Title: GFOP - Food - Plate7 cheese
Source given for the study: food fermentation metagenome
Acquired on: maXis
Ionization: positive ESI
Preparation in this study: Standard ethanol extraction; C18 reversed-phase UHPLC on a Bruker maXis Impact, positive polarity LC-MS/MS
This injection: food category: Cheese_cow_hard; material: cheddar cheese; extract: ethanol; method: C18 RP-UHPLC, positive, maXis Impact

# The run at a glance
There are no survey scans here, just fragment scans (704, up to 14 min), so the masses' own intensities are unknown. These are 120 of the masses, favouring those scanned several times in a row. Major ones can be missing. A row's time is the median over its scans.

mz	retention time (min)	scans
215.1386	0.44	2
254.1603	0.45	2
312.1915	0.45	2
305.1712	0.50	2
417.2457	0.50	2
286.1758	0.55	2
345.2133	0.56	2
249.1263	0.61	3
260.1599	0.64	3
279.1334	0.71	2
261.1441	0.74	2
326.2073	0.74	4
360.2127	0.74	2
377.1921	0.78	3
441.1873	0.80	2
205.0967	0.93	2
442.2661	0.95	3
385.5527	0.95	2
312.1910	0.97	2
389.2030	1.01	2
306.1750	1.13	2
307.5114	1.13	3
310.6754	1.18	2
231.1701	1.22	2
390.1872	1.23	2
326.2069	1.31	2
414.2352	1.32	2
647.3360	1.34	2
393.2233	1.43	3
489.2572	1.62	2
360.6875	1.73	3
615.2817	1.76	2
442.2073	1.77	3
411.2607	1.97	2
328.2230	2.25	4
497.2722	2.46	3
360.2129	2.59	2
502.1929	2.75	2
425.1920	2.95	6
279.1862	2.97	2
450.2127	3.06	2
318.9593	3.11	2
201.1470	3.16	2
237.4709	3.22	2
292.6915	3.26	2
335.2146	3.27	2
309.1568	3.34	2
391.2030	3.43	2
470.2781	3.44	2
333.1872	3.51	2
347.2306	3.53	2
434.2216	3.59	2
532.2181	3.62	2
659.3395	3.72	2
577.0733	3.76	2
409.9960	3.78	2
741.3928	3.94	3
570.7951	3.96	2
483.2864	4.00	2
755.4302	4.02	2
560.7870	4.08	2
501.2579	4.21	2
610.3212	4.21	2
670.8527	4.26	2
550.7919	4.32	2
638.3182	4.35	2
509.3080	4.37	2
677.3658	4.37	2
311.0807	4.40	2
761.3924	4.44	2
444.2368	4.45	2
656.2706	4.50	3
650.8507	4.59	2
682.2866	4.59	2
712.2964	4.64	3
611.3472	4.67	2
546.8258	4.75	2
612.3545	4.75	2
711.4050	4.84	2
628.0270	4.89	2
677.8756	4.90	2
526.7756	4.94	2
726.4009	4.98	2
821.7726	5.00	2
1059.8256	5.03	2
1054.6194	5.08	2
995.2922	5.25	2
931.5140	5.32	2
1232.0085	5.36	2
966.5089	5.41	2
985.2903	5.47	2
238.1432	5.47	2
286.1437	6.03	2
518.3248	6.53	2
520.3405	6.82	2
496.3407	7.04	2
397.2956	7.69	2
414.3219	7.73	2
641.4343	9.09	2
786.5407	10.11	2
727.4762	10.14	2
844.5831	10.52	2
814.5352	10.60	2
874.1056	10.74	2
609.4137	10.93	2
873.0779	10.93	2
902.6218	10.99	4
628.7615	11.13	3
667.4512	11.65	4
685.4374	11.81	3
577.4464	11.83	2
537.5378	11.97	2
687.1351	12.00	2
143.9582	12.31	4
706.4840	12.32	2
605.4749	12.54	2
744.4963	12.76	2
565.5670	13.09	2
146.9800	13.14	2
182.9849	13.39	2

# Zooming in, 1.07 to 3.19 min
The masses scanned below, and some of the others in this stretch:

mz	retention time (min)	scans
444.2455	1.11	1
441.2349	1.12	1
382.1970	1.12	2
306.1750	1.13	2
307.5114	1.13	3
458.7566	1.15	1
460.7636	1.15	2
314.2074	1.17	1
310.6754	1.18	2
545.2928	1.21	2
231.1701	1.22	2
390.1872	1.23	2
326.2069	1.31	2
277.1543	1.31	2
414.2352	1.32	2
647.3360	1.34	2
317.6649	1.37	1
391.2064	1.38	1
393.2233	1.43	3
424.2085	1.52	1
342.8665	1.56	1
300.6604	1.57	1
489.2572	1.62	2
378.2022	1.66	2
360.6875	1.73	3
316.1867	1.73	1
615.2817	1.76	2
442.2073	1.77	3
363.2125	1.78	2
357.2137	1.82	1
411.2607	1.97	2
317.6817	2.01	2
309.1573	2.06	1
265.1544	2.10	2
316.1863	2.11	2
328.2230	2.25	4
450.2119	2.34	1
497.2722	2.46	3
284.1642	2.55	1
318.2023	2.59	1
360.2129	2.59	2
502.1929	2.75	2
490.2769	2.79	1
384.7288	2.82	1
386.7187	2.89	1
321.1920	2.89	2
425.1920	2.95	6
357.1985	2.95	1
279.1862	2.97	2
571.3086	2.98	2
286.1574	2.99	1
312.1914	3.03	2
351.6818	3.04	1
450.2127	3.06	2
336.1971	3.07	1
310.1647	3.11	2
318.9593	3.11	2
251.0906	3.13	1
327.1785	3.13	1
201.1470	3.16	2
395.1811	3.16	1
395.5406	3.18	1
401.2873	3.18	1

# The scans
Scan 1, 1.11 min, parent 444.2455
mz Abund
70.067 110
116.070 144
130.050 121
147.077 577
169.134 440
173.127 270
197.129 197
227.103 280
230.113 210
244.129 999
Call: C19H34N5O7+; most likely C19H33N5O7 as [M+H]+. No structure assigned. (p = 0.95).
Possible structures for C19H33N5O7 [M+H]+ (probability):
  13% CCC(C)C(NC(=O)C(N)CO)C(=O)N1CCCC1C(=O)NC(CCC(N)=O)C(=O)O (in silico)
  6% CC(C)CC(NC(=O)C(N)CO)C(=O)N1CCCC1C(=O)NC(CCC(N)=O)C(=O)O (in silico)
  81% not listed
Peak formulas, by exact mass:
  116.070 = C5H10NO2+
  130.050 = C5H8NO3+
  169.134 = C9H17N2O+
  173.127 = C8H17N2O2+
  197.129 = C10H17N2O2+
  227.103 = C10H15N2O4+
  230.113 = C9H16N3O4+
  244.129 = C10H18N3O4+

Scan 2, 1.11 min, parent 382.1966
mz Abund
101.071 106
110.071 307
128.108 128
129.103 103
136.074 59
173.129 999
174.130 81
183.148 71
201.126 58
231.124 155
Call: By mass alone: 128.108 C7H14NO+, 101.071 C4H9N2O+. Formula candidates: C18H28N3O6+, score 0.12. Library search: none.

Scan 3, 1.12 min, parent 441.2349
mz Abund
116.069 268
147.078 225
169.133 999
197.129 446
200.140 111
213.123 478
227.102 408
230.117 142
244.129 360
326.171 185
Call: C20H33N4O7+; most likely C20H32N4O7 as [M+H]+. No structure assigned. (p = 0.98).
Possible structures for C20H32N4O7 [M+H]+ (probability):
  14% CC(C)C(NC(=O)C1CCCN1)C(=O)NC(CCC(=O)O)C(=O)N1CCCC1C(=O)O (in silico)
  86% not listed
Peak formulas, by exact mass:
  116.069 = C5H10NO2+
  147.078 = C8H9N3+•
  169.133 = C9H17N2O+
  197.129 = C10H17N2O2+
  200.140 = C9H18N3O2+
  213.123 = C10H17N2O3+
  227.102 = C10H15N2O4+
  230.117 = C14H16NO2+
  244.129 = C10H18N3O4+
  326.171 = C15H24N3O5+

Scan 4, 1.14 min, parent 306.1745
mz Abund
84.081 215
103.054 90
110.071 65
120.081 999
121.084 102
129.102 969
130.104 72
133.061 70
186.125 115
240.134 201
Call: By mass alone: 120.081 C8H10N+, 103.054 C8H7+, 84.081 C5H10N+. Possible markers: 120.081 (phenylalanine immonium), 84.081 (lysine or pipecolate immonium). Formula: undetermined. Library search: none.

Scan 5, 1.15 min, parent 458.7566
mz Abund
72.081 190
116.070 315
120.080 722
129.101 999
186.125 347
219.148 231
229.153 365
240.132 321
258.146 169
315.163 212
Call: By mass alone: 120.080 C8H10N+, 116.070 C5H10NO2+, 72.081 C4H10N+. Possible markers: 120.080 (phenylalanine immonium). Formula: undetermined. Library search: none.

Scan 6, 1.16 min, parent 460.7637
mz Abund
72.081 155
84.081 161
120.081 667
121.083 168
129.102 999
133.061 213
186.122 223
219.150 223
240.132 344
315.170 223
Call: By mass alone: 129.102 C6H13N2O+, 120.081 C8H10N+, 84.081 C5H10N+, 72.081 C4H10N+. Possible markers: 120.081 (phenylalanine immonium), 84.081 (lysine or pipecolate immonium). Formula: undetermined. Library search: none.

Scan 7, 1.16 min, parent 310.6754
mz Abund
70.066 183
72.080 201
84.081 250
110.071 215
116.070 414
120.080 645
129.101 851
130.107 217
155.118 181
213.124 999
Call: By mass alone: 110.071 C5H8N3+, 84.081 C5H10N+, 72.080 C4H10N+, 70.066 C4H8N+. Possible markers: 110.071 (histidine immonium), 84.081 (lysine or pipecolate immonium), 70.066 (proline immonium). Formula: undetermined. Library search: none.

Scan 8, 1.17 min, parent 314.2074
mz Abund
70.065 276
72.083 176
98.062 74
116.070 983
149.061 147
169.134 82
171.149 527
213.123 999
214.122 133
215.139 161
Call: Tentatively Val-Val-Pro, CC(C)C(N)C(=O)NC(C(=O)N1CCCC1C(=O)O)C(C)C or a related isomer (C15H27N3O4, [M+H]+). (p = 0.57). Likely class: Carboxylic acids and derivatives.
Peak formulas, by exact mass:
  70.065 = C4H8N+
  116.070 = C5H10NO2+
  169.134 = C9H17N2O+
  171.149 = C9H19N2O+
  213.123 = C10H17N2O3+
  214.122 = C14H16NO+
  215.139 = C10H19N2O3+

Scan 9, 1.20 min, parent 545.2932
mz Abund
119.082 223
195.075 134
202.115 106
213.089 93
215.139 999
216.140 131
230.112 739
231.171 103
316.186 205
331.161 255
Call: C23H41N6O9+; most likely C23H40N6O9 as [M+H]+. No structure assigned. (p = 0.98). Likely class: Carboxylic acids and derivatives.
Possible structures for C23H40N6O9 [M+H]+ (probability):
  22% CC(C)C(NC(=O)C1CCCN1C(=O)C(NC(=O)C(CCC(N)=O)NC(=O)C(N)C(C)O)C(C)O)C(=O)O (in silico)
  78% not listed
Peak formulas, by exact mass:
  119.082 = C4H11N2O2+
  213.089 = C10H9N6+
  215.139 = C10H19N2O3+
  230.112 = C9H16N3O4+
  231.171 = C11H23N2O3+
  316.186 = C14H26N3O5+
  331.161 = C13H23N4O6+

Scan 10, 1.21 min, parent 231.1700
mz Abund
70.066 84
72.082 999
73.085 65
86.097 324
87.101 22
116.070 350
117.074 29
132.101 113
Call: C11H23N2O3+; most likely C11H22N2O3 as [M+H]+. No structure assigned. (p = 0.99). Likely class: Carboxylic acids and derivatives.
Peak formulas, by exact mass:
  72.082 = C4H10N+
  86.097 = C5H12N+
  116.070 = C5H10NO2+
  132.101 = C6H14NO2+

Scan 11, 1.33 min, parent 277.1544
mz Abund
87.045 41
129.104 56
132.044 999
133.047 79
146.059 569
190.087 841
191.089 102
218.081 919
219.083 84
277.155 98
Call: Tentative composition C15H21N2O3+. (p = 0.81).
Possible structures for C15H21N2O3 [M]+ (probability):
  13% C[N+](C)(C)CCOC(=O)CC1C(=O)Nc2ccccc21 (in silico)
  87% not listed
Peak formulas, by exact mass:
  132.044 = C8H6NO+
  146.059 = C9H8NO+
  190.087 = C11H12NO2+
  218.081 = C12H12NO3+
  277.155 = C15H21N2O3+ precursor

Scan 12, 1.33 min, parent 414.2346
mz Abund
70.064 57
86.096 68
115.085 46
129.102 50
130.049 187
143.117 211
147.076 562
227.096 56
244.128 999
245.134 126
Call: C18H32N5O6+; most likely C18H31N5O6 as [M+H]+. No structure assigned. (p = 0.98). Likely class: Polypeptides.
Possible structures for C18H31N5O6 [M+H]+ (probability):
  6% CC(C)CC(NC(=O)CN)C(=O)N1CCCC1C(=O)NC(CCC(N)=O)C(=O)O (in silico)
  5% CCC(C)C(NC(=O)CN)C(=O)N1CCCC1C(=O)NC(CCC(N)=O)C(=O)O (in silico)
  89% not listed
Peak formulas, by exact mass:
  70.064 = C4H8N+
  86.096 = C5H12N+
  129.102 = C6H13N2O+
  130.049 = C5H8NO3+
  143.117 = C7H15N2O+
  147.076 = C5H11N2O3+
  244.128 = C10H18N3O4+

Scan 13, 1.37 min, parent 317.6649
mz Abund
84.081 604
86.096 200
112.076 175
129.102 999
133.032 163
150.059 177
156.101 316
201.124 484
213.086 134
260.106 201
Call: By mass alone: 112.076 C6H10NO+, 86.096 C5H12N+, 84.081 C5H10N+. Possible markers: 86.096 (leucine or isoleucine immonium), 84.081 (lysine or pipecolate immonium). Formula: undetermined. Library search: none.

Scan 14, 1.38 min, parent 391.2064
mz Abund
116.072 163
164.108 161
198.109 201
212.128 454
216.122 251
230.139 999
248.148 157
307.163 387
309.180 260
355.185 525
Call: C17H31N2O8+; most likely C17H30N2O8 as [M+H]+. No structure assigned. (p = 0.90). Likely class: Carboxylic acids and derivatives.
Possible structures for C17H30N2O8 [M+H]+ (probability):
  17% CC(C)CC(NCC(=O)C(O)C(O)C(O)CO)C(=O)N1CCCC1C(=O)O (in silico)
  3% CCC(C)C(NCC(=O)C(O)C(O)C(O)CO)C(=O)N1CCCC1C(=O)O (in silico)
  80% not listed
Peak formulas, by exact mass:
  212.128 = C11H18NO3+
  216.122 = C10H18NO4+
  230.139 = C11H20NO4+
  248.148 = C11H22NO5+
  307.163 = C16H23N2O4+
  309.180 = C16H25N2O4+
  355.185 = C17H27N2O6+

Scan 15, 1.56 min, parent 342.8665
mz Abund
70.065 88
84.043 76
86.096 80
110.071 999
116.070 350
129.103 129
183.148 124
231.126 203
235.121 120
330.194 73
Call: By mass alone: 116.070 C5H10NO2+, 86.096 C5H12N+, 70.065 C4H8N+. Formula: undetermined. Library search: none.

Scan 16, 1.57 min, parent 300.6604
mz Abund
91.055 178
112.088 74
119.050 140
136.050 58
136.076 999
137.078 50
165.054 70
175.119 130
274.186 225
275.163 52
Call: By mass alone: 91.055 C7H7+. Possible markers: 91.055 (benzyl or tropylium). Formula: undetermined. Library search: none.

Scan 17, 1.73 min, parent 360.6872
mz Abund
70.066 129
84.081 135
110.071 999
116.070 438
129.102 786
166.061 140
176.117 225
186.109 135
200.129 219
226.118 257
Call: By mass alone: 129.102 C6H13N2O+, 116.070 C5H10NO2+, 110.071 C5H8N3+, 84.081 C5H10N+. Possible markers: 110.071 (histidine immonium). Formula: undetermined. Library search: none.

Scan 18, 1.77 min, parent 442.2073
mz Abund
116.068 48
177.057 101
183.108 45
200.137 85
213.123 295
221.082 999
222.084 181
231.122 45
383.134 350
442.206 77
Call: C21H32NO9+; most likely C21H32NO9 as [M]+. No structure assigned. (p = 0.89).
Possible structures for C21H32NO9 [M]+ (probability):
  19% COc1cc(C=CC(=O)OCC[N+](C)(C)C)ccc1OC1OC(CO)C(O)C(O)C1O (in silico)
  81% not listed
Peak formulas, by exact mass:
  177.057 = C13H7N+•
  221.082 = C12H13O4+
  231.122 = C11H19O5+
  383.134 = C18H23O9+
  442.206 = C21H32NO9+ precursor

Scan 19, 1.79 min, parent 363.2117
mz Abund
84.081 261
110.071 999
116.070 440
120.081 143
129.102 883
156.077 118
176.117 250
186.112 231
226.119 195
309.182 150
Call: By mass alone: 116.070 C5H10NO2+, 110.071 C5H8N3+, 84.081 C5H10N+. Possible markers: 110.071 (histidine immonium), 84.081 (lysine or pipecolate immonium). Formula: undetermined. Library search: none.

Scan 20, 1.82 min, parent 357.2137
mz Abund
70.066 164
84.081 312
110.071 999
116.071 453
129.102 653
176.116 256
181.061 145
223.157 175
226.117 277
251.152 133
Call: C16H29N4O5+; most likely C16H28N4O5 as [M+H]+. No structure assigned. (p = 0.84).
Peak formulas, by exact mass:
  84.081 = C5H10N+
  110.071 = C5H8N3+
  116.071 = C5H10NO2+
  129.102 = C6H13N2O+
  181.061 = C8H9N2O3+
  223.157 = C13H21NO2+•
  226.117 = C10H16N3O3+
  251.152 = C14H21NO3+•

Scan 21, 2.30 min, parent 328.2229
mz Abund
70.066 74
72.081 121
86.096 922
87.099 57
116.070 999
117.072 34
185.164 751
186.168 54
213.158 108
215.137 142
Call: C16H30N3O4+; most likely C16H29N3O4 as [M+H]+. No structure assigned. (p = 0.99). Likely class: Carboxylic acids and derivatives.
Possible structures for C16H29N3O4 [M+H]+ (probability):
  10% Ile-Val-Pro, CCC(C)C(N)C(=O)NC(C(=O)N1CCCC1C(=O)O)C(C)C
  8% Val-Ile-Pro, CCC(C)C(NC(=O)C(N)C(C)C)C(=O)N1CCCC1C(=O)O
  6% Leu-Val-Pro, CC(C)CC(N)C(=O)NC(C(=O)N1CCCC1C(=O)O)C(C)C
  4% Val-Leu-Pro, CC(C)CC(NC(=O)C(N)C(C)C)C(=O)N1CCCC1C(=O)O
  72% not listed
Peak formulas, by exact mass:
  70.066 = C4H8N+
  72.081 = C4H10N+
  86.096 = C5H12N+
  116.070 = C5H10NO2+
  185.164 = C10H21N2O+
  213.158 = C11H21N2O2+
  215.137 = C10H19N2O3+

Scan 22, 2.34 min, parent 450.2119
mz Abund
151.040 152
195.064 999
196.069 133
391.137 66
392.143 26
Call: C23H32NO8+; most likely C23H32NO8 as [M]+. No structure assigned. (p = 0.85). Likely class: Benzene and substituted derivatives.
Possible structures for C23H32NO8 [M]+ (probability):
  20% COc1cc(C(O)C(CO)Oc2ccc(C(=O)OCC[N+](C)(C)C)cc2OC)ccc1O (in silico)
  80% not listed
Peak formulas, by exact mass:
  195.064 = C10H11O4+
  391.137 = C20H23O8+

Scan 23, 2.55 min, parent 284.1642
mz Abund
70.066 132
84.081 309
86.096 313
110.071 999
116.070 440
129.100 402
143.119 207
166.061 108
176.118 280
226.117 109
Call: By mass alone: 86.096 C5H12N+, 84.081 C5H10N+, 70.066 C4H8N+. Possible markers: 86.096 (leucine or isoleucine immonium), 84.081 (lysine or pipecolate immonium). Formula: undetermined. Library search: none.

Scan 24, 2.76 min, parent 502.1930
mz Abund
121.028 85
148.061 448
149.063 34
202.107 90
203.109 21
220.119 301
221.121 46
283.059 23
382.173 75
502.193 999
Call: Tentative composition C23H28N5O8+. (p = 0.51).
Peak formulas, by exact mass:
  121.028 = C7H5O2+
  148.061 = C6H6N5+
  220.119 = C10H14N5O+
  283.059 = C16H11O5+
  502.193 = C23H28N5O8+ precursor

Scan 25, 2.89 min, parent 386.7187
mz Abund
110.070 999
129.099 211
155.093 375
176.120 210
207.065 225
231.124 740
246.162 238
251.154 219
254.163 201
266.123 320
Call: By mass alone: 110.070 C5H8N3+. Possible markers: 110.070 (histidine immonium). Formula: undetermined. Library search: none.

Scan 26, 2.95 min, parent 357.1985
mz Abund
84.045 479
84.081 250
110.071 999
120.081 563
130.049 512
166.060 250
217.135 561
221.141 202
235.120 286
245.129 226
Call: By mass alone: 130.049 C5H8NO3+, 120.081 C8H10N+, 84.081 C5H10N+, 84.045 C4H6NO+. Possible markers: 120.081 (phenylalanine immonium), 84.081 (lysine or pipecolate immonium), 84.045 (glutamate or glutamine fragment). Formula: undetermined. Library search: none.

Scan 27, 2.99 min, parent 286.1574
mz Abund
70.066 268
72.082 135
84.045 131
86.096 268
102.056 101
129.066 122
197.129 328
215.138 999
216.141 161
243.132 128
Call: By mass alone: 86.096 C5H12N+, 84.045 C4H6NO+, 70.066 C4H8N+. Possible markers: 86.096 (leucine or isoleucine immonium), 70.066 (proline immonium). Formula: undetermined. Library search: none.

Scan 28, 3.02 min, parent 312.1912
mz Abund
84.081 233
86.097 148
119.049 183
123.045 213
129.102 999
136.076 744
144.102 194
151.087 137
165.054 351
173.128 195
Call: Tentative composition C15H26N3O4+. (p = 0.65). Likely class: Carboxylic acids and derivatives.
Possible structures for C15H22N2O4 [M+NH4]+ (probability):
  8% 2-(6-aminohexanoylamino)-3-(4-hydroxyphenyl)propanoic acid, NCCCCCC(=O)NC(Cc1ccc(O)cc1)C(=O)O
  4% Ile-Tyr, CCC(C)C(N)C(=O)NC(Cc1ccc(O)cc1)C(=O)O
  4% H-Leu-Tyr-OH, CC(C)CC(N)C(=O)NC(Cc1ccc(O)cc1)C(=O)O
  84% not listed
Peak formulas, by exact mass:
  84.081 = C5H10N+
  86.097 = C5H12N+
  119.049 = C8H7O+
  123.045 = C7H7O2+
  129.102 = C6H13N2O+
  136.076 = C8H10NO+
  144.102 = C7H14NO2+
  151.087 = C8H11N2O+
  165.054 = C9H9O3+
  173.128 = C8H17N2O2+

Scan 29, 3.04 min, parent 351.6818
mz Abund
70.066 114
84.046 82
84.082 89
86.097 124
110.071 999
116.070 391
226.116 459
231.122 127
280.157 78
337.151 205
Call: By mass alone: 116.070 C5H10NO2+, 86.097 C5H12N+, 70.066 C4H8N+. Formula: undetermined. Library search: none.

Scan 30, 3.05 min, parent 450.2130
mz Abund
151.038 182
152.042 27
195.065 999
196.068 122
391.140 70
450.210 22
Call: C23H32NO8+; most likely C23H32NO8 as [M]+. No structure assigned. (p = 0.85). Likely class: Benzene and substituted derivatives.
Possible structures for C23H32NO8 [M]+ (probability):
  20% COc1cc(C(O)C(CO)Oc2ccc(C(=O)OCC[N+](C)(C)C)cc2OC)ccc1O (in silico)
  80% not listed
Peak formulas, by exact mass:
  151.038 = C8H7O3+
  195.065 = C10H11O4+
  391.140 = C20H23O8+
  450.210 = C23H32NO8+ precursor

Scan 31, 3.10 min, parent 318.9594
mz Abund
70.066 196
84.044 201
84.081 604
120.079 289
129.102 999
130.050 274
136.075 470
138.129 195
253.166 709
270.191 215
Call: By mass alone: 84.081 C5H10N+, 84.044 C4H6NO+. Possible markers: 84.081 (lysine or pipecolate immonium), 84.044 (glutamate or glutamine fragment). Formula: undetermined. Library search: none.

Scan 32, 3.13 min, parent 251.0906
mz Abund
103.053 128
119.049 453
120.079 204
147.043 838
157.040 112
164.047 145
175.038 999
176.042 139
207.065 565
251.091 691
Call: Losses from the precursor: C5H8O4 to 119.049. By mass alone: 103.053 C8H7+. Formula: undetermined. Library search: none.

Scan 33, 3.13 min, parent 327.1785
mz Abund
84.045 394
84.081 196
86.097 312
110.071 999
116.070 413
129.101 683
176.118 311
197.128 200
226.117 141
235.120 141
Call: By mass alone: 116.070 C5H10NO2+, 110.071 C5H8N3+, 86.097 C5H12N+, 84.081 C5H10N+, 84.045 C4H6NO+. Possible markers: 110.071 (histidine immonium), 86.097 (leucine or isoleucine immonium), 84.081 (lysine or pipecolate immonium). Formula: undetermined. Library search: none.

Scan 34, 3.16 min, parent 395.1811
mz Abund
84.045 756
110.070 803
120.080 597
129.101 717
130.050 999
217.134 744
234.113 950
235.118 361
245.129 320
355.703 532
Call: By mass alone: 130.050 C5H8NO3+, 120.080 C8H10N+, 110.070 C5H8N3+, 84.045 C4H6NO+. Possible markers: 120.080 (phenylalanine immonium), 110.070 (histidine immonium), 84.045 (glutamate or glutamine fragment). Formula: undetermined. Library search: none.

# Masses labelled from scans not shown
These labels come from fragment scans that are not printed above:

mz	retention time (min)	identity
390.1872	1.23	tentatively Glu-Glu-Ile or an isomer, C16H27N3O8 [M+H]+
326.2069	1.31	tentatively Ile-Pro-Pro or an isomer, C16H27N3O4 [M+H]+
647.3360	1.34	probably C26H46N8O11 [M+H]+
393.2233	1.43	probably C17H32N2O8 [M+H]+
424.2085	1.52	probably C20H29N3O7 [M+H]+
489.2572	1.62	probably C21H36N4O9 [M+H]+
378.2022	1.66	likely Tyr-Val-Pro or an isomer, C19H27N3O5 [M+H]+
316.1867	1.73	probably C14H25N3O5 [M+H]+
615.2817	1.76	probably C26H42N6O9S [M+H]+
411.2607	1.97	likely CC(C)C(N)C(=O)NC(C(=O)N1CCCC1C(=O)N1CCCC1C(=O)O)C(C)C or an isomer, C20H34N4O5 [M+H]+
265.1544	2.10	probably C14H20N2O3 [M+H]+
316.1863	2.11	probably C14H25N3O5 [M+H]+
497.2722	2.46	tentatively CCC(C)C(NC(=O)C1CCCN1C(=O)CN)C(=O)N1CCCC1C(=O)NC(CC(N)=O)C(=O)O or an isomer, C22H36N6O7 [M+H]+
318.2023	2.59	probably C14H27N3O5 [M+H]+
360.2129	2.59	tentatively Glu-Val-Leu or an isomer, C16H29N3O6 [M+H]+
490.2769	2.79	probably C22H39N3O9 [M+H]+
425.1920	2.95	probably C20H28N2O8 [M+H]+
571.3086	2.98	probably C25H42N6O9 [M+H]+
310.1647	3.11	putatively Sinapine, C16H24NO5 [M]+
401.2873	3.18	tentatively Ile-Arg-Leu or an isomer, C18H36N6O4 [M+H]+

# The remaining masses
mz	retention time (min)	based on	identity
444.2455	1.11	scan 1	probably C19H33N5O7 [M+H]+
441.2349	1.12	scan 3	probably C20H32N4O7 [M+H]+
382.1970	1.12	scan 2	unknown
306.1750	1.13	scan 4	unknown
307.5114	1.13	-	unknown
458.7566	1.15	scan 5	unknown
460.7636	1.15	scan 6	unknown
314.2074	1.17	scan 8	tentatively Val-Val-Pro or an isomer, C15H27N3O4 [M+H]+
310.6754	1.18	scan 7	unknown
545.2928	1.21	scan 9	probably C23H40N6O9 [M+H]+
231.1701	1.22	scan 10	probably C11H22N2O3 [M+H]+
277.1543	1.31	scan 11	tentatively C15H21N2O3+
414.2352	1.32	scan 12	probably C18H31N5O6 [M+H]+
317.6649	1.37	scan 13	unknown
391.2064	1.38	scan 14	probably C17H30N2O8 [M+H]+
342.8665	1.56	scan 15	unknown
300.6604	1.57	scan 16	unknown
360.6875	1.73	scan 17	unknown
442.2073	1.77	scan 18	probably C21H32NO9 [M]+
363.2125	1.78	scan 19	unknown
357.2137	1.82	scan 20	probably C16H28N4O5 [M+H]+
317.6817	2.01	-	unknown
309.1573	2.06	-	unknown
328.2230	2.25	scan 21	probably C16H29N3O4 [M+H]+
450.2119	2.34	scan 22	probably C23H32NO8 [M]+
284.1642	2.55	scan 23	unknown
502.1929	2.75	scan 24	tentatively C23H28N5O8+
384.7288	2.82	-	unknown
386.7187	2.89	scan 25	unknown
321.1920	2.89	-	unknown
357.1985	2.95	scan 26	unknown
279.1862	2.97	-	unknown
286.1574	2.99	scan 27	unknown
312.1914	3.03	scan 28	tentatively C15H26N3O4+
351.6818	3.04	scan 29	unknown
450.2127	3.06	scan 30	probably C23H32NO8 [M]+
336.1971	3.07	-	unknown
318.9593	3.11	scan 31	unknown
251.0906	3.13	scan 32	unknown
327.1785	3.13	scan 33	unknown
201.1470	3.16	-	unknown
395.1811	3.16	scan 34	unknown
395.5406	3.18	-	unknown